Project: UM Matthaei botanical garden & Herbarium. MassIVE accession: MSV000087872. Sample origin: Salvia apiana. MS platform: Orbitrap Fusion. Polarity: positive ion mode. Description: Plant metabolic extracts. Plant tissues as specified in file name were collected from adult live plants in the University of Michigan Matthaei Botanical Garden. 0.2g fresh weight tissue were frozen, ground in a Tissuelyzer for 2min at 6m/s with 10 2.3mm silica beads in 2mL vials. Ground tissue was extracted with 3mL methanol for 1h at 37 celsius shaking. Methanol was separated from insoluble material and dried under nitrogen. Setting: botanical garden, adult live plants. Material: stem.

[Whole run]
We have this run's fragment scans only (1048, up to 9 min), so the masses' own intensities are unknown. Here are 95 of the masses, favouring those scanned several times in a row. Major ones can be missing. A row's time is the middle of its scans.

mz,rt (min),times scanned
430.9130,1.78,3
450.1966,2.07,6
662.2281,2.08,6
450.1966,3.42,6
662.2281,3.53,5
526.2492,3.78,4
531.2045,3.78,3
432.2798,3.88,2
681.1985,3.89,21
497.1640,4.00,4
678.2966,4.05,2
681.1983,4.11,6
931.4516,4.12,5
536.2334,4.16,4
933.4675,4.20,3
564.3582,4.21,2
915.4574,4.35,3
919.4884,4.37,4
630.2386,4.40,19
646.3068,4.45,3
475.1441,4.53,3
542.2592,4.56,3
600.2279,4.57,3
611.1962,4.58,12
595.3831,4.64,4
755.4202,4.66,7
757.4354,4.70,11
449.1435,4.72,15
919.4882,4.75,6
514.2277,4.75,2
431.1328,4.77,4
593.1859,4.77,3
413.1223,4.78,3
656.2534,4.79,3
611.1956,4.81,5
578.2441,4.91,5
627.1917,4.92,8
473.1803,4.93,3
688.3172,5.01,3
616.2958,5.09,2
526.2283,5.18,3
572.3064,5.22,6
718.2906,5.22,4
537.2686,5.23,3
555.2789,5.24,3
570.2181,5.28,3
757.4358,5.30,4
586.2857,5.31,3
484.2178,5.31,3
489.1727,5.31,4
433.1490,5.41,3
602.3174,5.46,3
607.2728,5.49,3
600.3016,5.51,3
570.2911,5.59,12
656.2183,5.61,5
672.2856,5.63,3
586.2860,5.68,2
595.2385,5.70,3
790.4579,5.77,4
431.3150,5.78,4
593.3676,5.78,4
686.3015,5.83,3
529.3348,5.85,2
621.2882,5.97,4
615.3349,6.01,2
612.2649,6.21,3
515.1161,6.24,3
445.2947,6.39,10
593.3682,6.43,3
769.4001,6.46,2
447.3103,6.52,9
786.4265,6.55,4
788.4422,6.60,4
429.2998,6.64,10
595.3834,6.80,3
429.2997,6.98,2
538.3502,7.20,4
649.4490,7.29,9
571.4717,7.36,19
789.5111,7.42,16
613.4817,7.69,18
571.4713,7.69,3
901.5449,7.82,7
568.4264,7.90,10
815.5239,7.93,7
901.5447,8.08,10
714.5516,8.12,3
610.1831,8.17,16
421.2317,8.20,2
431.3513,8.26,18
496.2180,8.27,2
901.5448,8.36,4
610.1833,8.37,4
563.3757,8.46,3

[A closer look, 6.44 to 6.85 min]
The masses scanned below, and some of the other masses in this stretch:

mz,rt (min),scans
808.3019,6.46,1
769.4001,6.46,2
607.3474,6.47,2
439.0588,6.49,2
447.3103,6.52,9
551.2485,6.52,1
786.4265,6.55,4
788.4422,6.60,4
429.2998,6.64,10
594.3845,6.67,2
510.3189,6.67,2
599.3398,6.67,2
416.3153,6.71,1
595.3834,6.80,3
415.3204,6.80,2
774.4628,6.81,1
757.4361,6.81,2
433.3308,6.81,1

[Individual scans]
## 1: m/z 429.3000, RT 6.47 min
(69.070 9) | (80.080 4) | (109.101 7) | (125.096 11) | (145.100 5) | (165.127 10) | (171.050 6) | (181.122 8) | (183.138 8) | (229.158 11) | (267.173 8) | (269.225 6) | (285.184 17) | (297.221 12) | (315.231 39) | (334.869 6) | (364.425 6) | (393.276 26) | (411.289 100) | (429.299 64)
Assigned ions: 411.289 C27H39O3+, 315.231 C21H31O2+, 297.221 C21H29O+, 285.184 C19H25O2+, 229.158 C16H21O+, 125.096 C8H13O+. Composition C27H41O4+; not identified further.

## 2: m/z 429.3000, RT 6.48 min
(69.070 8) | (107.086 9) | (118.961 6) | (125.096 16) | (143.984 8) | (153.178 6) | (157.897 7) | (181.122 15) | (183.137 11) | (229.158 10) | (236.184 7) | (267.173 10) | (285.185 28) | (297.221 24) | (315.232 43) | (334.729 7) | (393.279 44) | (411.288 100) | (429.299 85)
Assigned product ions: 411.288 C27H39O3+, 393.279 C27H37O2+, 315.232 C21H31O2+. Composition C27H41O4+; not identified further.

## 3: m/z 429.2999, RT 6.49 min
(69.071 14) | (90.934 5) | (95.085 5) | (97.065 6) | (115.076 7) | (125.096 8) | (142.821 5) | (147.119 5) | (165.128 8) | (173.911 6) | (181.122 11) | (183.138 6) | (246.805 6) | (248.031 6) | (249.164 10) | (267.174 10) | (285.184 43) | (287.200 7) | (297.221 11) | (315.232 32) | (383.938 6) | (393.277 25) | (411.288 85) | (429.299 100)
Fragments: 411.288 C27H39O3+, 393.277 C27H37O2+, 315.232 C21H31O2+, 297.221 C21H29O+, 285.184 C19H25O2+, 69.071 C5H9+. Composition C27H41O4+; not identified further.

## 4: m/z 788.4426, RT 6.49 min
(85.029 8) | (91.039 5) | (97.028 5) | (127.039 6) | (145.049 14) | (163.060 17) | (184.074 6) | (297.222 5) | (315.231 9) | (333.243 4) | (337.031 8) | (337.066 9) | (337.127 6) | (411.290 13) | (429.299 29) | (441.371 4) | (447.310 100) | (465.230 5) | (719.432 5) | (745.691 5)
Assigned product ions: 447.310 C27H43O5+, 429.299 C27H41O4+, 163.060 C6H11O5+. Likely formula C39H62O15 ([M+NH4]+, ion C39H66NO15+).
Candidates for C39H62O15 [M+NH4]+, with the chance of each:
- CC1CCC2(OC1)OC1CC3C4CCC5CC(OC6OC(CO)C(OC7OC(CO)C(O)C(O)C7O)C(O)C6O)C(O)CC5(C)C4CC(=O)C3(C)C1C2C (in silico) 0.11
- CC1CCC2(OC1)OC1CC3C4CCC5CC(OC6OC(CO)C(OC7OC(CO)C(O)C(O)C7O)C(O)C6O)CCC5(C)C4C(=O)C(O)C3(C)C1C2C 0.05
- none of these 0.84

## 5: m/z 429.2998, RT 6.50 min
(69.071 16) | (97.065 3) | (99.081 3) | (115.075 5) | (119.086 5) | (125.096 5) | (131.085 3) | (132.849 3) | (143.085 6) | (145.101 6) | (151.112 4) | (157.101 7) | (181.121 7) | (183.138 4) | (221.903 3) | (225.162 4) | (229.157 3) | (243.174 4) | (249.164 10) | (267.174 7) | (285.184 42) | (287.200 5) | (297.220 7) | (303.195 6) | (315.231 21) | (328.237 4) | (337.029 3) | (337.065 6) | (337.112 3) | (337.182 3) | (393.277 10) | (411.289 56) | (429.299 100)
Assigned ions: 411.289 C27H39O3+, 285.184 C19H25O2+. Composition C27H41O4+; not identified further.

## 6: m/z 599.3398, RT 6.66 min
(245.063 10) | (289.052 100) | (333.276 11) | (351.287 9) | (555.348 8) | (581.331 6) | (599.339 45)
Formula candidates: C29H52NaO11+ 0.42.

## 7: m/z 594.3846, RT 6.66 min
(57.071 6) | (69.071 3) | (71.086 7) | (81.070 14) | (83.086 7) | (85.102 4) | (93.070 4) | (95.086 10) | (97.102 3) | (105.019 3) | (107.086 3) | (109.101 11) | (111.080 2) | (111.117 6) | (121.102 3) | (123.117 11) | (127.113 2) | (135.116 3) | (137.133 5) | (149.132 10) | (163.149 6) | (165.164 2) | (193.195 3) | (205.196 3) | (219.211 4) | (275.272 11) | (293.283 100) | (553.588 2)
Formula candidates: C29H56NO11+ 0.56. If C29H56NO11+: fragments: 293.283 C20H37O+, 109.101 C8H13+, 81.070 C6H9+.

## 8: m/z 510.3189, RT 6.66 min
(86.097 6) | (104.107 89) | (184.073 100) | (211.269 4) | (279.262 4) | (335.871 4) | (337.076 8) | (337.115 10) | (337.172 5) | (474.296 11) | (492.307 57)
Assigned product ions: 492.307 C24H47NO7P+, 474.296 C24H45NO6P+, 184.073 C5H15NO4P+, 104.107 C5H14NO+, 86.097 C5H12N+. Tentatively the lipid LPC 16:1;O (C24H48NO8P, [M+H]+).

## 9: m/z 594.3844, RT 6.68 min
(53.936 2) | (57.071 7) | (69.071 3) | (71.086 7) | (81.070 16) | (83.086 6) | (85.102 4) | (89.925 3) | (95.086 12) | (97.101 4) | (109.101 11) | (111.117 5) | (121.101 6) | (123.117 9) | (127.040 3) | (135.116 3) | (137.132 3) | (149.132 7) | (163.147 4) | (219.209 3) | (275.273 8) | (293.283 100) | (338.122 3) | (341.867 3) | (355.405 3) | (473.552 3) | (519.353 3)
Formula candidates: C29H56NO11+ 0.55. If C29H56NO11+: fragments: 293.283 C20H37O+, 109.101 C8H13+, 95.086 C7H11+, 81.070 C6H9+.

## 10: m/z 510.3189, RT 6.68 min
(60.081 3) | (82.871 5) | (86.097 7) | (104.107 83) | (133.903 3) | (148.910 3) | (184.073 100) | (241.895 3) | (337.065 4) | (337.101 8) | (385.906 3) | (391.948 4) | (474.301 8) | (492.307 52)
Fragment formulas: 492.307 C24H47NO7P+, 184.073 C5H15NO4P+, 104.107 C5H14NO+, 86.097 C5H12N+. Tentatively the lipid LPC 16:1;O (C24H48NO8P, [M+H]+).

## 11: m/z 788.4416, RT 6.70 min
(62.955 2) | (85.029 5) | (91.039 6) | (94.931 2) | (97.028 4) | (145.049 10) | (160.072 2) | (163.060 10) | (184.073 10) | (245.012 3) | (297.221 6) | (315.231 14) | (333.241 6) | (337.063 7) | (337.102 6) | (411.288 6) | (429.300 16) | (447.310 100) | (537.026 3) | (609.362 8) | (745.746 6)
Assigned ions: 447.310 C27H43O5+, 429.300 C27H41O4+, 315.231 C21H31O2+. Likely formula C39H62O15 ([M+NH4]+, ion C39H66NO15+). Class: Steroids and steroid derivatives.
Candidates for C39H62O15 [M+NH4]+, with the chance of each:
- CC1CCC2(OC1)OC1CC3C4CCC5CC(OC6OC(CO)C(OC7OC(CO)C(O)C(O)C7O)C(O)C6O)C(O)CC5(C)C4CC(=O)C3(C)C1C2C (in silico) 0.11
- CC1CCC2(OC1)OC1CC3C4CCC5CC(OC6OC(CO)C(OC7OC(CO)C(O)C(O)C7O)C(O)C6O)CCC5(C)C4C(=O)C(O)C3(C)C1C2C 0.05
- none of these 0.84

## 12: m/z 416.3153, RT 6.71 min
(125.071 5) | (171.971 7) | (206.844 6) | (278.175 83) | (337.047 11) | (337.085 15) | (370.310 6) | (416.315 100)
Peaks explained: 370.310 C25H40NO+, 278.175 C16H24NO3+. Composition C26H42NO3+; not identified further.
Candidates for C26H41NO3 [M+H]+, with the chance of each:
- CCOc1cc(=O)n(CCCO)c2c1CC(CC=C(C)CCC=C(C)C)C(C)(C)C2 0.06
- CCOC(=O)CCN1CCCC(c2ccc(OC3CCC(C(C)(C)C)CC3)cc2)C1 0.04
- none of these 0.90

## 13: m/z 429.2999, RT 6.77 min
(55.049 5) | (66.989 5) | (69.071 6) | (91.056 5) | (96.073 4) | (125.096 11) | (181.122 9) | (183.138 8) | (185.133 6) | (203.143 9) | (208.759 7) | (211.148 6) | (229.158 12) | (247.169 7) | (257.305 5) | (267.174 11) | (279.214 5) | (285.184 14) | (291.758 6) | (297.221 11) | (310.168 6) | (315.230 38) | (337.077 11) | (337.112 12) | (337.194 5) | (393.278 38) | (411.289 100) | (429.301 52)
Peaks explained: 411.289 C27H39O3+, 393.278 C27H37O2+, 285.184 C19H25O2+. Likely formula C27H40O4 ([M+H]+, ion C27H41O4+).

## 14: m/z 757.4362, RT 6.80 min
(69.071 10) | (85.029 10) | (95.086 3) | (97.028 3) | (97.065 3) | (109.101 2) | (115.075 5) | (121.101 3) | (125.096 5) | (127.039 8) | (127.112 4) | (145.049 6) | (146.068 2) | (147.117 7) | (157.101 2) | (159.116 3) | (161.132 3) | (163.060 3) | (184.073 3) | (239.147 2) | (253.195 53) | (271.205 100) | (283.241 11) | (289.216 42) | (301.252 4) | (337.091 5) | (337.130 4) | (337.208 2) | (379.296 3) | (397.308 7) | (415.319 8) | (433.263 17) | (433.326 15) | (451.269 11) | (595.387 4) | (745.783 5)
Assigned product ions: 451.269 C25H39O7+, 289.216 C19H29O2+, 283.241 C21H31+, 271.205 C19H27O+, 253.195 C19H25+, 85.029 C4H5O2+. Likely formula C39H64O14 ([M+H]+, ion C39H65O14+). Class: Steroids and steroid derivatives.

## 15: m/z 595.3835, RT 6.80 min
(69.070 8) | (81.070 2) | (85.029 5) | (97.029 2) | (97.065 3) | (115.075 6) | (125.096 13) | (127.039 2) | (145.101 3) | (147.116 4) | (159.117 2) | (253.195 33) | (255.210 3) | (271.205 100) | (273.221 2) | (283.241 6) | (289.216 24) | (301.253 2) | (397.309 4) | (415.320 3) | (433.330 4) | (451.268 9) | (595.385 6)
Fragments: 451.268 C25H39O7+, 289.216 C19H29O2+, 271.205 C19H27O+, 253.195 C19H25+, 125.096 C8H13O+, 69.070 C5H9+. Likely formula C33H54O9 ([M+H]+, ion C33H55O9+). Class: Steroids and steroid derivatives.

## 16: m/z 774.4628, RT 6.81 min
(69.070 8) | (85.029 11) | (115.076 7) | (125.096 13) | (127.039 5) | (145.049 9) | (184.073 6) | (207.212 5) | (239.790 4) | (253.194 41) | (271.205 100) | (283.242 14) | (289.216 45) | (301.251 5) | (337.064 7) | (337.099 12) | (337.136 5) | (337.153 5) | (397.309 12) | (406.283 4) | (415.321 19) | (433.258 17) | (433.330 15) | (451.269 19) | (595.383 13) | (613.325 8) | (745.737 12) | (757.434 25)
Appears at about the same time as scan 14, and the two masses fit one molecule, C39H64O14, as [M+H]+ there and [M+NH4]+ here. So this ion is probably C39H68NO14+.

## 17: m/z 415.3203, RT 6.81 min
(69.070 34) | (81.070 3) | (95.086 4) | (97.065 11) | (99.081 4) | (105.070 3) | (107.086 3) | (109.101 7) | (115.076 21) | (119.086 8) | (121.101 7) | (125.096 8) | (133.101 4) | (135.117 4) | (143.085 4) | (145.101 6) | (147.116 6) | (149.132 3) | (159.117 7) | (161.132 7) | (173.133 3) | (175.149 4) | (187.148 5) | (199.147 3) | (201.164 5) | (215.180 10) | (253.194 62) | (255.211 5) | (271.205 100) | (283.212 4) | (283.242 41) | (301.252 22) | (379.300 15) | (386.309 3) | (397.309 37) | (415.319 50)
Fragments: 271.205 C19H27O+, 253.194 C19H25+. Composition C27H43O3+; not identified further. May be an in-source fragment.

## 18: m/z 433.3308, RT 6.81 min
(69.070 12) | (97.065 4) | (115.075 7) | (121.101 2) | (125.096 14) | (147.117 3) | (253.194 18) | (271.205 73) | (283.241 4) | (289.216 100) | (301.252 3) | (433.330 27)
Composition C27H45O4+; not identified further. Class: Prenol lipids.

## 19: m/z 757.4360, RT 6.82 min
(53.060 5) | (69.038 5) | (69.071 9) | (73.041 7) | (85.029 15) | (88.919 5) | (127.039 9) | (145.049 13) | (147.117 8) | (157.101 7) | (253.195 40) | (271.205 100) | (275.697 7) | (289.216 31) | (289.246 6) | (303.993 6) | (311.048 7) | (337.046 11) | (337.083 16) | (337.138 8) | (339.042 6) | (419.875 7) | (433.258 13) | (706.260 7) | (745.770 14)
Fragment formulas: 271.205 C19H27O+, 253.195 C19H25+. Likely formula C39H64O14 ([M+H]+, ion C39H65O14+). Class: Steroids and steroid derivatives.

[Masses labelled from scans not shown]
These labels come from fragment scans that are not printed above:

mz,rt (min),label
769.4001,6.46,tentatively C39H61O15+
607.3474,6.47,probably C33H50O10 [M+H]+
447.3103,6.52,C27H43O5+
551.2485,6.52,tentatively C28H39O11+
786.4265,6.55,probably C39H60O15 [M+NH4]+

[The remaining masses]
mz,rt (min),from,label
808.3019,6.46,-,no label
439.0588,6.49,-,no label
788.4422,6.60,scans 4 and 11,probably C39H62O15 [M+NH4]+
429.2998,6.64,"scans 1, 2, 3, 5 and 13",probably C27H40O4 [M+H]+
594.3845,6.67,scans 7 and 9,no label
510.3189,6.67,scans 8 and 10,"tentatively LPC 16:1;O, C24H48NO8P [M+H]+"
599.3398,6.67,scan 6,no label
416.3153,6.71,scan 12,C26H42NO3+
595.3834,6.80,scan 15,probably C33H54O9 [M+H]+
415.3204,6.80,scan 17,C27H43O3+
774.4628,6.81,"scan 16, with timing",probably [M+NH4]+ of the molecule that gives 757.4361 (C39H64O14)
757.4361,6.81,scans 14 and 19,probably C39H64O14 [M+H]+
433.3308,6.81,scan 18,C27H45O4+

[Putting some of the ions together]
- At 6.81 min, 2 masses probably come from one molecule, C39H64O14: 757.4361 [M+H]+ and 774.4628 [M+NH4]+.